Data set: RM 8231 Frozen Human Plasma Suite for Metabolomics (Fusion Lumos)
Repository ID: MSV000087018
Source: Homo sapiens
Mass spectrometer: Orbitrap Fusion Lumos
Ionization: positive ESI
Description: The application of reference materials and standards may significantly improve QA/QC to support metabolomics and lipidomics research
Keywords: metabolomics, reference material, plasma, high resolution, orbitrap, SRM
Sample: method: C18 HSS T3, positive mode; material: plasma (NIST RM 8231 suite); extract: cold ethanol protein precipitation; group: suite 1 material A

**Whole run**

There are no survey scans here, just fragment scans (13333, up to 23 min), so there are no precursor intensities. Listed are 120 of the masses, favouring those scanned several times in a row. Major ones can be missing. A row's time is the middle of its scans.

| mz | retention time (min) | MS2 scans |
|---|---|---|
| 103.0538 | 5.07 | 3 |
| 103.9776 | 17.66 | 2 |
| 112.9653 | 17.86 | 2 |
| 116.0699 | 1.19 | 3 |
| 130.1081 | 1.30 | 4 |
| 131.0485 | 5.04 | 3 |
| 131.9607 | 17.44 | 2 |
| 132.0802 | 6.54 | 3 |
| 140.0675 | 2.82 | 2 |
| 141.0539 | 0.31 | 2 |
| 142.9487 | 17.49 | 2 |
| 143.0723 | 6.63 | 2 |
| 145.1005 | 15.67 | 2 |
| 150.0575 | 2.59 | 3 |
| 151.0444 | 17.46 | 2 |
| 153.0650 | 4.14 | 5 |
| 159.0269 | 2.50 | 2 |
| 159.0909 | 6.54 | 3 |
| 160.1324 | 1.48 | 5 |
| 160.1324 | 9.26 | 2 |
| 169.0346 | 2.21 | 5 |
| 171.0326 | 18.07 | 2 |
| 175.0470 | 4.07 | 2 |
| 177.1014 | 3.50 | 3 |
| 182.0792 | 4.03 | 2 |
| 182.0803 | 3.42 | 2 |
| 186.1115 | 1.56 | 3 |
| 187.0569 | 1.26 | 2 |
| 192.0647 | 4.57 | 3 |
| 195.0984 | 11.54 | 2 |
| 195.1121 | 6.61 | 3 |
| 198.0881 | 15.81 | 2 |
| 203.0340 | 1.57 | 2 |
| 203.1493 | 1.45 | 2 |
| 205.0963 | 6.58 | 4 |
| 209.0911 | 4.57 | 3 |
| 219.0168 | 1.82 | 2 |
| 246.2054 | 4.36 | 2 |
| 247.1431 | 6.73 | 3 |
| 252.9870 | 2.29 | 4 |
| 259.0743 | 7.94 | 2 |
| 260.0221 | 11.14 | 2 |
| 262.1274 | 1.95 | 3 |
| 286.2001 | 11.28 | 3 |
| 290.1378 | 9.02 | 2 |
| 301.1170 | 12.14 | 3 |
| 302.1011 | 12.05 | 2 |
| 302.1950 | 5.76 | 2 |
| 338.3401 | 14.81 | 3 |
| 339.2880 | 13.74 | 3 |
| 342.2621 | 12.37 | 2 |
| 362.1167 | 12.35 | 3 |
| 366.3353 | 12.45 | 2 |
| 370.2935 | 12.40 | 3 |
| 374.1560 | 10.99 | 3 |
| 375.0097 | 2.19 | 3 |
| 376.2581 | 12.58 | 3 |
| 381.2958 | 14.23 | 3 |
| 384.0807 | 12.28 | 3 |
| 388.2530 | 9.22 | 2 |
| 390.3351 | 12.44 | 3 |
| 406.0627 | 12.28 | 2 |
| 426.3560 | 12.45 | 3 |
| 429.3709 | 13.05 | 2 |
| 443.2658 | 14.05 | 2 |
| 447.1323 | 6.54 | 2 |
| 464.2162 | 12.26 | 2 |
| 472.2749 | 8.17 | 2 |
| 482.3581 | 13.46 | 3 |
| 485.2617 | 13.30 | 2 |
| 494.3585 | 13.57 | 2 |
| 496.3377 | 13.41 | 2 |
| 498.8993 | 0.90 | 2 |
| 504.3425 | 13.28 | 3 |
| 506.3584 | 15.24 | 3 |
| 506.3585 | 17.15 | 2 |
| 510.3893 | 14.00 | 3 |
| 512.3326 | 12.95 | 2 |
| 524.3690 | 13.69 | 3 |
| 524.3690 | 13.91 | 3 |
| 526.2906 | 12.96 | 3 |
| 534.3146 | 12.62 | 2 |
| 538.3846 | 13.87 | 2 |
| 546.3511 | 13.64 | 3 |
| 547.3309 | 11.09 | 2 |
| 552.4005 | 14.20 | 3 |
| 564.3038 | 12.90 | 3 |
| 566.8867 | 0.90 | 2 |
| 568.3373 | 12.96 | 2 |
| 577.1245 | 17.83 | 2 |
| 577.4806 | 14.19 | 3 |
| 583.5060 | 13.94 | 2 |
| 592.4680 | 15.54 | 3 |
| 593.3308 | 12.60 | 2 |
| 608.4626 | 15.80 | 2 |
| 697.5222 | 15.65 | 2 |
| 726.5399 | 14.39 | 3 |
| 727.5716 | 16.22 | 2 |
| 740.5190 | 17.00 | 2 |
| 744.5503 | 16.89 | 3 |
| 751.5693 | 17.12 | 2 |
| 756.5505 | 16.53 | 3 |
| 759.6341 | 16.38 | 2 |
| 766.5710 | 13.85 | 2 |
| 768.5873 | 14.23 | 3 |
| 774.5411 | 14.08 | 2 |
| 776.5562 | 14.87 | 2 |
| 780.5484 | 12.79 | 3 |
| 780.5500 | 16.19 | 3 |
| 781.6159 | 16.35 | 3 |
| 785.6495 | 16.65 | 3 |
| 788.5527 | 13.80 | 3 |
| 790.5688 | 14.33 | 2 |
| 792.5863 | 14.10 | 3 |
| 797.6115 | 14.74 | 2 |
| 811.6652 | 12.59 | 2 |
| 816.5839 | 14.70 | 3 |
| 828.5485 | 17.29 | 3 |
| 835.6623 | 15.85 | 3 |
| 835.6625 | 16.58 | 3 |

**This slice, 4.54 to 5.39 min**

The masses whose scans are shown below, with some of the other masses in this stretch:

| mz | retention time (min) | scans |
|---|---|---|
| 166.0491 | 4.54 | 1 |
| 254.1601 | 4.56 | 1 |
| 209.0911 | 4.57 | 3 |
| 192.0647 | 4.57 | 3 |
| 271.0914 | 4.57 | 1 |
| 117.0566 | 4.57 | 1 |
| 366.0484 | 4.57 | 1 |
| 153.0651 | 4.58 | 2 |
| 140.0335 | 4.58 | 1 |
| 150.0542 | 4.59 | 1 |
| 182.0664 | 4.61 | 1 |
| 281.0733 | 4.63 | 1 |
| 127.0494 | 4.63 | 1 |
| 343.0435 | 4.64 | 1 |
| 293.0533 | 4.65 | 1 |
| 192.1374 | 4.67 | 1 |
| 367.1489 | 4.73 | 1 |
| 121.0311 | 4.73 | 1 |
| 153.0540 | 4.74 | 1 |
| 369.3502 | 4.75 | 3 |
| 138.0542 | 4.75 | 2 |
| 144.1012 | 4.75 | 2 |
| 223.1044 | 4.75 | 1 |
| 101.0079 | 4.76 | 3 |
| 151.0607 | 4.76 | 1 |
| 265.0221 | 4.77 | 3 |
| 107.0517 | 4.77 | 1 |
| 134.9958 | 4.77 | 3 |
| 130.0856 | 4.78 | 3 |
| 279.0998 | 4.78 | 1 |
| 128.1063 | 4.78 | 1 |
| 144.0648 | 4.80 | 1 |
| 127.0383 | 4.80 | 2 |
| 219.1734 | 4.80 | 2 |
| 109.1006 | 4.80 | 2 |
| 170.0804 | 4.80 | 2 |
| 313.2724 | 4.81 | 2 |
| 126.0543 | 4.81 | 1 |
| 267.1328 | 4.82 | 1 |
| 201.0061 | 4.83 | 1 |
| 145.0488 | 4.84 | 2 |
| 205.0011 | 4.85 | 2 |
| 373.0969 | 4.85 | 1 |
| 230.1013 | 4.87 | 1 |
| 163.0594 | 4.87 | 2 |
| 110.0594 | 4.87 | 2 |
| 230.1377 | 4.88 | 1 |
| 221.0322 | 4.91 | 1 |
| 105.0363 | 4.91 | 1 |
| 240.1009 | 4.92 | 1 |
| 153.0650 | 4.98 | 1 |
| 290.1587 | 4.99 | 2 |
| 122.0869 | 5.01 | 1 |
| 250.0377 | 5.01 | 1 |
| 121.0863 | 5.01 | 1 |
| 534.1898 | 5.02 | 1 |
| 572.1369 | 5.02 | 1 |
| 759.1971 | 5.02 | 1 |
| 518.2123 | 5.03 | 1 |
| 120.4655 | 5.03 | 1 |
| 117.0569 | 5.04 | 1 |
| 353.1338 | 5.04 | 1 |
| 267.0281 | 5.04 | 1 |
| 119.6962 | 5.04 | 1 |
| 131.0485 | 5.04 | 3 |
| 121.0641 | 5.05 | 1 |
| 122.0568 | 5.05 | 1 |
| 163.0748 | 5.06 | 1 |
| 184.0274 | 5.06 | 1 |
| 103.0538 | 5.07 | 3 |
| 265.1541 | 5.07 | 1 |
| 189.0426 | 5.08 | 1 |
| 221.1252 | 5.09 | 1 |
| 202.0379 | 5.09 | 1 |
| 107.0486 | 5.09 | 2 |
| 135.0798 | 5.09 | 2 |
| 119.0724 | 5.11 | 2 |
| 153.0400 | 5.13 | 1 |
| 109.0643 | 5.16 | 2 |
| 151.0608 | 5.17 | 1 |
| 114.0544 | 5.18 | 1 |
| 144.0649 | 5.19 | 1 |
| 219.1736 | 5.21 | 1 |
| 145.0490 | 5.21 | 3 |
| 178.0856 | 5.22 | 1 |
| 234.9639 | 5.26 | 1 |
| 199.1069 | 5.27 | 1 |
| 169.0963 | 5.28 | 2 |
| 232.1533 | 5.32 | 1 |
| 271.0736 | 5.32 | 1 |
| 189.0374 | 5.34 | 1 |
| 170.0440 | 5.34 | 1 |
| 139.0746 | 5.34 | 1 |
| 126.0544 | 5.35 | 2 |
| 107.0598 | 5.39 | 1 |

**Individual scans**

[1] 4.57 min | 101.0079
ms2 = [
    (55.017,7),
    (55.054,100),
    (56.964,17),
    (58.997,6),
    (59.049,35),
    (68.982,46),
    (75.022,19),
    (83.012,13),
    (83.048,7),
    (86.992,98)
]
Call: Likely magnesium adduct ion: MgC2H5O3+. A better scan would help confirm this.

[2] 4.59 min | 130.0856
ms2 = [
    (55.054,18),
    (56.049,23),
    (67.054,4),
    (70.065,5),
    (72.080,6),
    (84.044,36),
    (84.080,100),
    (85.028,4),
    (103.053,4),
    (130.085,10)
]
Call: Ion formula C6H12NO2+; adduct and structure open.
Fragment ions: 55.054 C4H7+ (loss of C2H5NO2) | 56.049 C3H6N+ (loss of C3H6O2) | 67.054 C5H7+ (loss of CH5NO2) | 70.065 C4H8N+ (loss of C2H4O2) | 72.080 C4H10N+ (loss of C2H2O2) | 84.044 C4H6NO+ (loss of C2H6O) | 84.080 C5H10N+ (loss of CH2O2) | 85.028 C4H5O2+ (loss of C2H7N) | 130.085 C6H12NO2+ (precursor)

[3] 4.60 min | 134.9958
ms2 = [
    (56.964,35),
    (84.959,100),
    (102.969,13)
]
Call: Likely calcium adduct ion: CaC2H7O4+.

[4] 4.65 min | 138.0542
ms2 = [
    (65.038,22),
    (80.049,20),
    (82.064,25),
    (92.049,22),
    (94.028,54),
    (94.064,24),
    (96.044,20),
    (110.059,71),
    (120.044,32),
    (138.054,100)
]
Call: Ion formula C7H8NO2+; adduct and structure open.
Fragment ions: 65.038 C5H5+ (loss of C2H3NO2) | 80.049 C5H6N+ (loss of C2H2O2) | 82.064 C5H8N+ (loss of C2O2) | 92.049 C6H6N+ (loss of CH2O2) | 94.028 C5H4NO+ (loss of C2H4O) | 94.064 C6H8N+ (loss of CO2) | 96.044 C5H6NO+ (loss of C2H2O) | 110.059 C6H8NO+ (loss of CO) | 120.044 C7H6NO+ (loss of H2O) | 138.054 C7H8NO2+ (precursor)

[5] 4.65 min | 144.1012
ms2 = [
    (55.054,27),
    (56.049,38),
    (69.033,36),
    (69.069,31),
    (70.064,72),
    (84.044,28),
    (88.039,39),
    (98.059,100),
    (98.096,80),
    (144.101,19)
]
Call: Ion formula C7H14NO2+; adduct and structure open.
Fragment ions: 55.054 C4H7+ (loss of C3H7NO2) | 56.049 C3H6N+ (loss of C4H8O2) | 69.033 C4H5O+ (loss of C3H9NO) | 69.069 C5H9+ (loss of C2H5NO2) | 70.064 C4H8N+ (loss of C3H6O2) | 84.044 C4H6NO+ (loss of C3H8O) | 88.039 C3H6NO2+ (loss of C4H8) | 98.059 C5H8NO+ (loss of C2H6O) | 98.096 C6H12N+ (loss of CH2O2) | 144.101 C7H14NO2+ (precursor)

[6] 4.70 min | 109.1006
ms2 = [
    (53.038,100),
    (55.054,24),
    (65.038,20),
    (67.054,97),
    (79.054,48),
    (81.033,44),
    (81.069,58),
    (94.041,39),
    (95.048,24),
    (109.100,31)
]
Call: Ion formula C8H13+; adduct and structure open.
Fragment ions: 53.038 C4H5+ (loss of C4H8) | 55.054 C4H7+ (loss of C4H6) | 65.038 C5H5+ (loss of C3H8) | 67.054 C5H7+ (loss of C3H6) | 79.054 C6H7+ (loss of C2H6) | 81.069 C6H9+ (loss of C2H4) | 109.100 C8H13+ (precursor)

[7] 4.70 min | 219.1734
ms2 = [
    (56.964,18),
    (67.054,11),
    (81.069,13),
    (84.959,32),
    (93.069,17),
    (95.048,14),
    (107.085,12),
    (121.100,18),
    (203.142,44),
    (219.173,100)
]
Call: Ion formula C15H23O+; adduct and structure open.
Fragment ions: 67.054 C5H7+ | 81.069 C6H9+ | 93.069 C7H9+ | 95.048 C6H7O+ | 107.085 C8H11+ | 121.100 C9H13+ (loss of C6H10O) | 203.142 C14H19O+ (loss of CH4) | 219.173 C15H23O+ (precursor)
Chance of each structure for C15H24O2 [M+H-H2O]+: 0.28 3,5-Di-tert-butyl-4-hydroxybenzyl alcohol, CC(C)(C)c1cc(CO)cc(C(C)(C)C)c1O | 0.72 none of these

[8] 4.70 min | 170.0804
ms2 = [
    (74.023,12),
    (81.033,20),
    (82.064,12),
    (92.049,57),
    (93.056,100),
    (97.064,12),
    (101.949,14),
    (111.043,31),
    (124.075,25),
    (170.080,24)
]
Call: Ion formula C8H12NO3+; adduct and structure open.
Fragment ions: 74.023 C2H4NO2+ (loss of C6H8O) | 81.033 C5H5O+ (loss of C3H7NO2) | 82.064 C5H8N+ (loss of C3H4O3) | 92.049 C6H6N+ (loss of C2H6O3) | 93.056 C6H7N+• | 97.064 C6H9O+ (loss of C2H3NO2) | 111.043 C6H7O2+ (loss of C2H5NO) | 124.075 C7H10NO+ (loss of CH2O2) | 170.080 C8H12NO3+ (precursor)

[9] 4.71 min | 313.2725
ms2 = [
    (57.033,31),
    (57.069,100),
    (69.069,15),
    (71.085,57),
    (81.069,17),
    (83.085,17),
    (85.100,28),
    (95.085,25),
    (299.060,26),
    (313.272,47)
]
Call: [M+H-H2O]+ of MG 16:0, C19H38O4.
Fragment ions: 57.033 C3H5O+ | 57.069 C4H9+ | 69.069 C5H9+ | 71.085 C5H11+ | 81.069 C6H9+ | 83.085 C6H11+ | 85.100 C6H13+ | 95.085 C7H11+ | 313.272 C19H37O3+ (precursor)

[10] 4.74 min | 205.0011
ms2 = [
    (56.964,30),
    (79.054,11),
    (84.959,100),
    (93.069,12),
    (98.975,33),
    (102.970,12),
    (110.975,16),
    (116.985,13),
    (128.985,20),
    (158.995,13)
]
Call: Likely calcium adduct ion: CaC5H9O6+.

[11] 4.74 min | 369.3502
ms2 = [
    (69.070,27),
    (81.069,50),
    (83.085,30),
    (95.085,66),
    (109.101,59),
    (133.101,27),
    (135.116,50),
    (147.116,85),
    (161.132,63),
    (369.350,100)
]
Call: Ion formula C27H45+; adduct and structure open. Likely class: Steroids and steroid derivatives.
Fragment ions: 69.070 C5H9+ | 81.069 C6H9+ | 83.085 C6H11+ | 95.085 C7H11+ | 109.101 C8H13+ | 133.101 C10H13+ | 135.116 C10H15+ | 147.116 C11H15+ | 161.132 C12H17+ | 369.350 C27H45+ (precursor)
Chance of each structure: 0.18 Cholestan-3-One, CC(C)CCCC(C)C1CCC2C3CCC4CC(=O)CCC4(C)C3CCC12C as [M+H-H2O]+ | 0.07 5-beta-cholestan-3-beta,6-beta-diol, CC(C)CCCC(C)C1CCC2C3CC(O)C4CC(O)CCC4(C)C3CCC12C as [M+H-2H2O]+ | 0.06 5beta-cholestane-3alpha,7alpha-diol, CC(C)CCCC(C)C1CCC2C3C(O)CC4CC(O)CCC4(C)C3CCC12C as [M+H-2H2O]+ | 0.06 5alpha-Hydroxycholesterol, CC(C)CCCC(C)C1CCC2C3CCC4(O)CC(O)CCC4(C)C3CCC12C as [M+H-2H2O]+ | 0.05 CC(C)CCCC(C)C1CCC2C3CCC4CC(O)CC(O)C4(C)C3CCC12C as [M+H-2H2O]+ | 0.58 none of these

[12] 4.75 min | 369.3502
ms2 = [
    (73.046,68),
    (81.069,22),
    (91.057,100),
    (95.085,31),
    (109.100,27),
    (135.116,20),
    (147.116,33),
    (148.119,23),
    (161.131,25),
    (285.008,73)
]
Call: Ion formula C27H45+; adduct and structure open. A better scan would help confirm this. Some main peaks are unassigned, so the spectrum may be mixed.

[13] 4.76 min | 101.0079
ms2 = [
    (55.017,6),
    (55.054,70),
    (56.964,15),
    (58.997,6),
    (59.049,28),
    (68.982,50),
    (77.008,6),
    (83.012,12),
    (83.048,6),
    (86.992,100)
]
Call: Likely magnesium adduct ion: MgC2H5O3+. A better scan would help confirm this.

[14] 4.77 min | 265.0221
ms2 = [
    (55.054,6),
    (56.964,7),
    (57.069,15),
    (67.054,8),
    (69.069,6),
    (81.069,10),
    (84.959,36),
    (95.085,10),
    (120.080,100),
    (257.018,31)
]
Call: Likely calcium adduct ion: CaC7H13O8+. A better scan would help confirm this.

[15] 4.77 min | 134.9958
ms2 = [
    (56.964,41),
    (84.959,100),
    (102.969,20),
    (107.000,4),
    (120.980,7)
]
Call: Likely calcium adduct ion: CaC2H7O4+.

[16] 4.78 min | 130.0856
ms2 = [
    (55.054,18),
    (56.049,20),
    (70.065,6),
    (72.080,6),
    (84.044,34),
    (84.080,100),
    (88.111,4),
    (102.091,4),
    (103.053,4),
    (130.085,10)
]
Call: Ion formula C6H12NO2+; adduct and structure open.
Fragment ions: 55.054 C4H7+ (loss of C2H5NO2) | 56.049 C3H6N+ (loss of C3H6O2) | 70.065 C4H8N+ (loss of C2H4O2) | 72.080 C4H10N+ (loss of C2H2O2) | 84.044 C4H6NO+ (loss of C2H6O) | 84.080 C5H10N+ (loss of CH2O2) | 130.085 C6H12NO2+ (precursor)

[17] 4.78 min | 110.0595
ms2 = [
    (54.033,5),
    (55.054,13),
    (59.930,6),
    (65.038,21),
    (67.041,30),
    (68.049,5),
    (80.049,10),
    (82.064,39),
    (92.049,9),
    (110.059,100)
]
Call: Ion formula C6H8NO+; adduct and structure open.
Fragment ions: 54.033 C3H4N+ (loss of C3H4O) | 55.054 C4H7+ (loss of C2HNO) | 65.038 C5H5+ (loss of CH3NO) | 68.049 C4H6N+ (loss of C2H2O) | 80.049 C5H6N+ (loss of CH2O) | 82.064 C5H8N+ (loss of CO) | 92.049 C6H6N+ (loss of H2O) | 110.059 C6H8NO+ (precursor)

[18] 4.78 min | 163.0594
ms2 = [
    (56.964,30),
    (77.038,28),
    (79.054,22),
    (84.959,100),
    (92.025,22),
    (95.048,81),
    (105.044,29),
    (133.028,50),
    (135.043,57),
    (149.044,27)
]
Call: Best ion formula, uncertain: C6H11O5+.

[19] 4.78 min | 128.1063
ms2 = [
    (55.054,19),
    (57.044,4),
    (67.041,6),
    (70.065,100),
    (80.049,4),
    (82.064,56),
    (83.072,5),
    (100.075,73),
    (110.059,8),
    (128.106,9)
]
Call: Ion formula C7H14NO+; adduct and structure open.
Fragment ions: 55.054 C4H7+ (loss of C3H7NO) | 70.065 C4H8N+ (loss of C3H6O) | 80.049 C5H6N+ | 82.064 C5H8N+ (loss of C2H6O) | 100.075 C5H10NO+ (loss of C2H4) | 128.106 C7H14NO+ (precursor)

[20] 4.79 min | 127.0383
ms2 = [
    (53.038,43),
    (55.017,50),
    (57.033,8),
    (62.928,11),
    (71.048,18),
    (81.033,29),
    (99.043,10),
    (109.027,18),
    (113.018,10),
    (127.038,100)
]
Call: Ion formula C6H7O3+; adduct and structure open.
Fragment ions: 53.038 C4H5+ (loss of C2H2O3) | 55.017 C3H3O+ (loss of C3H4O2) | 57.033 C3H5O+ (loss of C3H2O2) | 71.048 C4H7O+ (loss of C2O2) | 81.033 C5H5O+ (loss of CH2O2) | 99.043 C5H7O2+ (loss of CO) | 109.027 C6H5O2+ (loss of H2O) | 127.038 C6H7O3+ (precursor)

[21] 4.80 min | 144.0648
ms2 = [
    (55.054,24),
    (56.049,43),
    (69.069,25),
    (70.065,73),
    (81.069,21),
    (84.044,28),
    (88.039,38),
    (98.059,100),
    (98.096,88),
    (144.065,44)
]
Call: Ion formula C6H10NO3+; adduct and structure open.
Fragment ions: 55.054 C4H7+ (loss of C2H3NO3) | 56.049 C3H6N+ (loss of C3H4O3) | 69.069 C5H9+ (loss of CHNO3) | 70.065 C4H8N+ (loss of C2H2O3) | 84.044 C4H6NO+ (loss of C2H4O2) | 88.039 C3H6NO2+ (loss of C3H4O) | 98.059 C5H8NO+ (loss of CH2O2) | 144.065 C6H10NO3+ (precursor)

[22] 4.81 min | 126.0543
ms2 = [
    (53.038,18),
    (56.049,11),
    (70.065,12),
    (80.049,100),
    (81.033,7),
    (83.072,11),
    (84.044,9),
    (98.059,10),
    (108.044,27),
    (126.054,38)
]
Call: Ion formula C6H8NO2+; adduct and structure open.
Fragment ions: 53.038 C4H5+ (loss of C2H3NO2) | 56.049 C3H6N+ (loss of C3H2O2) | 70.065 C4H8N+ (loss of C2O2) | 80.049 C5H6N+ (loss of CH2O2) | 81.033 C5H5O+ (loss of CH3NO) | 84.044 C4H6NO+ (loss of C2H2O) | 98.059 C5H8NO+ (loss of CO) | 108.044 C6H6NO+ (loss of H2O) | 126.054 C6H8NO2+ (precursor)

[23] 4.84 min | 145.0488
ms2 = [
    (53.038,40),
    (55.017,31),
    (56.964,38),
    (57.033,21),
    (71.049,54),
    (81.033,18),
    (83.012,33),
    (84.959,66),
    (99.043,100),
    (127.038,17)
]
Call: Ion formula C6H9O4+; adduct and structure open.
Fragment ions: 53.038 C4H5+ (loss of C2H4O4) | 55.017 C3H3O+ (loss of C3H6O3) | 57.033 C3H5O+ (loss of C3H4O3) | 71.049 C4H7O+ (loss of C2H2O3) | 81.033 C5H5O+ (loss of CH2O2 + H2O) | 83.012 C4H3O2+ (loss of C2H6O2) | 99.043 C5H7O2+ (loss of CH2O2) | 127.038 C6H7O3+ (loss of H2O)

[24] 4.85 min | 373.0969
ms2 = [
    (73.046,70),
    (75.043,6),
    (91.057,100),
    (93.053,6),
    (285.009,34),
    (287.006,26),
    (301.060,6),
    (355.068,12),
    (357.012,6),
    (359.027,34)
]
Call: Likely siloxane background ion.

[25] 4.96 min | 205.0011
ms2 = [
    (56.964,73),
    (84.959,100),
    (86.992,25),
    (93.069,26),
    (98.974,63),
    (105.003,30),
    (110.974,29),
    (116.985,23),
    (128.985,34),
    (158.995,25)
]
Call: Likely calcium adduct ion: CaC5H9O6+.

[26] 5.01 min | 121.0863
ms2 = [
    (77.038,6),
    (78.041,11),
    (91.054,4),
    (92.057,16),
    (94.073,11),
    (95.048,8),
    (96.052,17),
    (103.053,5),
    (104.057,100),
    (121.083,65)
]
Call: By mass alone: 77.038 C6H5+.

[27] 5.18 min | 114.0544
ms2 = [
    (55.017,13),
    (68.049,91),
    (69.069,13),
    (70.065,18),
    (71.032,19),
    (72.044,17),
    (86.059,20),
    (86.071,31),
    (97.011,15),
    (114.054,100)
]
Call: Ion formula C5H8NO2+; adduct and structure open. Possibly formed in the source.
Fragment ions: 55.017 C3H3O+ (loss of C2H5NO) | 68.049 C4H6N+ (loss of CH2O2) | 70.065 C4H8N+ (loss of CO2) | 72.044 C3H6NO+ (loss of C2H2O) | 86.059 C4H8NO+ (loss of CO) | 114.054 C5H8NO2+ (precursor)

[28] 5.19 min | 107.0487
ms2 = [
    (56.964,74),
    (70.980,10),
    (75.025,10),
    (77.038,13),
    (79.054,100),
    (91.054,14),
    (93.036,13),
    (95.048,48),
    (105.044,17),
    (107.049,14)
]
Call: Ion formula C7H7O+; adduct and structure open.
Fragment ions: 77.038 C6H5+ (loss of CH2O) | 79.054 C6H7+ (loss of CO) | 107.049 C7H7O+ (precursor)

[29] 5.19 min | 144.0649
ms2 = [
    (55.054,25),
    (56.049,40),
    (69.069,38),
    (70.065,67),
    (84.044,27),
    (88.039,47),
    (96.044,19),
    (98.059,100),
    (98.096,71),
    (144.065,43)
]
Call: Ion formula C6H10NO3+; adduct and structure open.
Fragment ions: 55.054 C4H7+ (loss of C2H3NO3) | 56.049 C3H6N+ (loss of C3H4O3) | 69.069 C5H9+ (loss of CHNO3) | 70.065 C4H8N+ (loss of C2H2O3) | 84.044 C4H6NO+ (loss of C2H4O2) | 88.039 C3H6NO2+ (loss of C3H4O) | 96.044 C5H6NO+ (loss of CH4O2) | 98.059 C5H8NO+ (loss of CH2O2) | 144.065 C6H10NO3+ (precursor)

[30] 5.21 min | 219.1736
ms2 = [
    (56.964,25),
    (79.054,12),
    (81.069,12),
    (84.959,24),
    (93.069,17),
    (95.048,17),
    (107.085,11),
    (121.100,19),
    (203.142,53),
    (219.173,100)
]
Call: Ion formula C15H23O+; adduct and structure open.
Fragment ions: 79.054 C6H7+ | 81.069 C6H9+ | 93.069 C7H9+ | 95.048 C6H7O+ | 107.085 C8H11+ | 121.100 C9H13+ (loss of C6H10O) | 203.142 C14H19O+ (loss of CH4) | 219.173 C15H23O+ (precursor)
Chance of each structure for C15H24O2 [M+H-H2O]+: 0.28 3,5-Di-tert-butyl-4-hydroxybenzyl alcohol, CC(C)(C)c1cc(CO)cc(C(C)(C)C)c1O | 0.72 none of these

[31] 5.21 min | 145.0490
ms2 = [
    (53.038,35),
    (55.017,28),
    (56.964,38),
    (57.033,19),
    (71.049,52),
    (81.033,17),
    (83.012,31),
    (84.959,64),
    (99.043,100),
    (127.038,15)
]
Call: Ion formula C6H9O4+; adduct and structure open. Possibly formed in the source.
Fragment ions: 53.038 C4H5+ (loss of C2H4O4) | 55.017 C3H3O+ (loss of C3H6O3) | 57.033 C3H5O+ (loss of C3H4O3) | 71.049 C4H7O+ (loss of C2H2O3) | 81.033 C5H5O+ (loss of CH2O2 + H2O) | 83.012 C4H3O2+ (loss of C2H6O2) | 99.043 C5H7O2+ (loss of CH2O2) | 127.038 C6H7O3+ (loss of H2O)

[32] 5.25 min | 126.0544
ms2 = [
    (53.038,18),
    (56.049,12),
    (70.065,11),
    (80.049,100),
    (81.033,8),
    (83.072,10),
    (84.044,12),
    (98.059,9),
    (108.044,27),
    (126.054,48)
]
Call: Ion formula C6H8NO2+; adduct and structure open.
Fragment ions: 53.038 C4H5+ (loss of C2H3NO2) | 56.049 C3H6N+ (loss of C3H2O2) | 70.065 C4H8N+ (loss of C2O2) | 80.049 C5H6N+ (loss of CH2O2) | 81.033 C5H5O+ (loss of CH3NO) | 84.044 C4H6NO+ (loss of C2H2O) | 98.059 C5H8NO+ (loss of CO) | 108.044 C6H6NO+ (loss of H2O) | 126.054 C6H8NO2+ (precursor)

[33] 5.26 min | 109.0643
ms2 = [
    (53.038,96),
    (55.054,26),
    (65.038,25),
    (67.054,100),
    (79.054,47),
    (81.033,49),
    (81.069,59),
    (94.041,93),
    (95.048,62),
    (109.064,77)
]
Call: Ion formula C7H9O+; adduct and structure open.
Fragment ions: 53.038 C4H5+ (loss of C3H4O) | 55.054 C4H7+ (loss of C3H2O) | 65.038 C5H5+ (loss of C2H4O) | 67.054 C5H7+ (loss of C2H2O) | 79.054 C6H7+ (loss of CH2O) | 81.033 C5H5O+ (loss of C2H4) | 81.069 C6H9+ (loss of CO) | 94.041 C6H6O+• | 95.048 C6H7O+ (loss of CH2) | 109.064 C7H9O+ (precursor)

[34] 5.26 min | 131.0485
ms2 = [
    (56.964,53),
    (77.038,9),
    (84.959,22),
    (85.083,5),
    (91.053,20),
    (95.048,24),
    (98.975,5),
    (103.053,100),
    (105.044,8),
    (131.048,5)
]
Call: Ion formula C9H7O+; adduct and structure open.
Fragment ions: 77.038 C6H5+ (loss of C3H2O) | 103.053 C8H7+ (loss of CO) | 131.048 C9H7O+ (precursor)

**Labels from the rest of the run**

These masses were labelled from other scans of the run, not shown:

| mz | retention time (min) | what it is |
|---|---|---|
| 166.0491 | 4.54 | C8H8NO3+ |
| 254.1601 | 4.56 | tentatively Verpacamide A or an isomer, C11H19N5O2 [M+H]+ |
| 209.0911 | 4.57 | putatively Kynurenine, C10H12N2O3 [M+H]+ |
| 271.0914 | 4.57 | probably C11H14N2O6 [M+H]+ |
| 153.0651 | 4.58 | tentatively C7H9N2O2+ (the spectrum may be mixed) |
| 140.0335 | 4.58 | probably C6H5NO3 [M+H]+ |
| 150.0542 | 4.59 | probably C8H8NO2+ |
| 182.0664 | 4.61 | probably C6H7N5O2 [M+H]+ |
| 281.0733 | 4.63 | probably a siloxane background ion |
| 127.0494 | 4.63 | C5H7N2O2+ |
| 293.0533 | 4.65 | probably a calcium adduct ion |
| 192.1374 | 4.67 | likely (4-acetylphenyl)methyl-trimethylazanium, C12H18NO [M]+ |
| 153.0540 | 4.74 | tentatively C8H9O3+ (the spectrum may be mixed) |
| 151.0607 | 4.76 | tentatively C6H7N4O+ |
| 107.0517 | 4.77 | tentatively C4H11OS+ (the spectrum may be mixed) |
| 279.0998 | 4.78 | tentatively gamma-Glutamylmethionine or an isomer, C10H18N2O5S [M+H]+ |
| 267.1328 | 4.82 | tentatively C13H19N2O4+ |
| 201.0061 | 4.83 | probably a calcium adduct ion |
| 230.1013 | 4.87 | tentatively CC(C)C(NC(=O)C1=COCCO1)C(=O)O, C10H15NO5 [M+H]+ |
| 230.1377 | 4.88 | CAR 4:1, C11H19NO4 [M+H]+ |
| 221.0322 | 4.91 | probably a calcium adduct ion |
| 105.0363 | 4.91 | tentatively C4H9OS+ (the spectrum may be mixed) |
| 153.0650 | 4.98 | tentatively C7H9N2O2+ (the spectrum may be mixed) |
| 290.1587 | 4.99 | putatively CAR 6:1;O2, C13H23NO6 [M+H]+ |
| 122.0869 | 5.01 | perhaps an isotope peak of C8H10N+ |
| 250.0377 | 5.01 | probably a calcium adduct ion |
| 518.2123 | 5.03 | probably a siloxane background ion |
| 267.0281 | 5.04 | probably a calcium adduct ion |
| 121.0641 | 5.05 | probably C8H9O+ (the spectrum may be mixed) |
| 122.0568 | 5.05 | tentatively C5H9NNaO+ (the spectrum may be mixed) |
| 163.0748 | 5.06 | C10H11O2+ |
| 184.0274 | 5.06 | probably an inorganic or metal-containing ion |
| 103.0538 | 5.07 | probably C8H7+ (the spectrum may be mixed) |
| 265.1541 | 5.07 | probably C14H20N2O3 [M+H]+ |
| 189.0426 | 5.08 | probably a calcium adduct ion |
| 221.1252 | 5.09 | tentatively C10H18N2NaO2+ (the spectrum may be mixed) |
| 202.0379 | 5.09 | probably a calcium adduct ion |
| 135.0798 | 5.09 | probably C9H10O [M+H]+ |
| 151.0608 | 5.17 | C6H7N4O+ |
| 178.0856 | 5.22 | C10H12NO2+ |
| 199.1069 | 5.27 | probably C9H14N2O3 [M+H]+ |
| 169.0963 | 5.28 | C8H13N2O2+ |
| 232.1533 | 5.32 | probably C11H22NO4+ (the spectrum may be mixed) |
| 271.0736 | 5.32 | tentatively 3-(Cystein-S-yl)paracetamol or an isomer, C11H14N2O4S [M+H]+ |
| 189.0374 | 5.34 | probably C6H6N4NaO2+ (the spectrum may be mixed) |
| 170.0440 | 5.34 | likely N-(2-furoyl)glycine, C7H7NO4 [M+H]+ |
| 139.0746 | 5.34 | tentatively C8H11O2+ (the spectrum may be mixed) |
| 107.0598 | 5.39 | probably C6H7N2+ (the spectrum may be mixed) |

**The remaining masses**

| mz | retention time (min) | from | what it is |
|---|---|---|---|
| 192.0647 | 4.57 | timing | probably [M+H-NH3]+ of the molecule that gives 209.0911 (putatively Kynurenine) |
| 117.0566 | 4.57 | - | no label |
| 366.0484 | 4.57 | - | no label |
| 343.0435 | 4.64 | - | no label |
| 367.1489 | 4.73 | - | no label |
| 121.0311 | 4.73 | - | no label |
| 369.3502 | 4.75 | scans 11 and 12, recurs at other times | C27H45+ (perhaps background, or a peak's tail) |
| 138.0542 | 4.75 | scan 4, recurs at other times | C7H8NO2+ (perhaps background, or a peak's tail) |
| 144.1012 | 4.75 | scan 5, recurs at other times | C7H14NO2+ (perhaps background, or a peak's tail) |
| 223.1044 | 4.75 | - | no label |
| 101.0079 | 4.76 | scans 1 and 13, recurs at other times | probably a magnesium adduct ion (perhaps background, or a peak's tail) |
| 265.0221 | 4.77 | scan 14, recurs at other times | probably a calcium adduct ion (perhaps background, or a peak's tail) |
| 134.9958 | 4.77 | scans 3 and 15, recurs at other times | probably a calcium adduct ion (perhaps background, or a peak's tail) |
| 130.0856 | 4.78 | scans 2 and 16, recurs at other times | C6H12NO2+ (perhaps background, or a peak's tail) |
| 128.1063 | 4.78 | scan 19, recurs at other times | C7H14NO+ (perhaps background, or a peak's tail) |
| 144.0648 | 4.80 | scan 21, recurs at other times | C6H10NO3+ (perhaps background, or a peak's tail) |
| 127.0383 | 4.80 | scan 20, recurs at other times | C6H7O3+ (perhaps background, or a peak's tail) |
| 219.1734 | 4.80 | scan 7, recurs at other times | C15H23O+ (perhaps background, or a peak's tail) |
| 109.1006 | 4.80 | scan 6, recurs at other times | C8H13+ (perhaps background, or a peak's tail) |
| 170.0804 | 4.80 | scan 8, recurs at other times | C8H12NO3+ (perhaps background, or a peak's tail) |
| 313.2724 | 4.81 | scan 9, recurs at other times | MG 16:0, C19H38O4 [M+H-H2O]+ (perhaps background, or a peak's tail) |
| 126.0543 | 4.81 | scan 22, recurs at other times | C6H8NO2+ (perhaps background, or a peak's tail) |
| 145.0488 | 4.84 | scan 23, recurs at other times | C6H9O4+ (perhaps background, or a peak's tail) |
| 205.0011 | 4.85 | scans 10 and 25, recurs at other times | probably a calcium adduct ion (perhaps background, or a peak's tail) |
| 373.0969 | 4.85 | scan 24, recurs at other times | probably a siloxane background ion (perhaps background, or a peak's tail) |
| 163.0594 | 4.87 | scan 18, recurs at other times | tentatively C6H11O5+ (perhaps background, or a peak's tail) |
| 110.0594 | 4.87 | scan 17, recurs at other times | C6H8NO+ (perhaps background, or a peak's tail) |
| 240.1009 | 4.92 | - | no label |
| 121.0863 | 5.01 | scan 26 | no label |
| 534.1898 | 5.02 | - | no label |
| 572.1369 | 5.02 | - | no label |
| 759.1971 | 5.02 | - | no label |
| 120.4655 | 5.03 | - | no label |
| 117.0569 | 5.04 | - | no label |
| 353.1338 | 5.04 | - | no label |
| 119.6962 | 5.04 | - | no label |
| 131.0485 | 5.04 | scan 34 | C9H7O+ |
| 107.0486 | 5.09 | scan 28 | C7H7O+ |
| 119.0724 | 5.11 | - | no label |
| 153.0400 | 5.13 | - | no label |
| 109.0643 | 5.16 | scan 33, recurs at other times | C7H9O+ (perhaps background, or a peak's tail) |
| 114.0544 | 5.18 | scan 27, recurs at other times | C5H8NO2+ (perhaps background, or a peak's tail) |
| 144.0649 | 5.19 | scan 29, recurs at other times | C6H10NO3+ (perhaps background, or a peak's tail) |
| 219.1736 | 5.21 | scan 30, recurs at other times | C15H23O+ (perhaps background, or a peak's tail) |
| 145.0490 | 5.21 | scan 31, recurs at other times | C6H9O4+ (perhaps background, or a peak's tail) |
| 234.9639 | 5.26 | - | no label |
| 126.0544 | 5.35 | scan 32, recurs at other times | C6H8NO2+ (perhaps background, or a peak's tail) |

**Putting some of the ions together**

- At 4.57 min, 2 masses probably come from one molecule, putatively Kynurenine (C10H12N2O3): 209.0911 [M+H]+ and 192.0647 [M+H-NH3]+.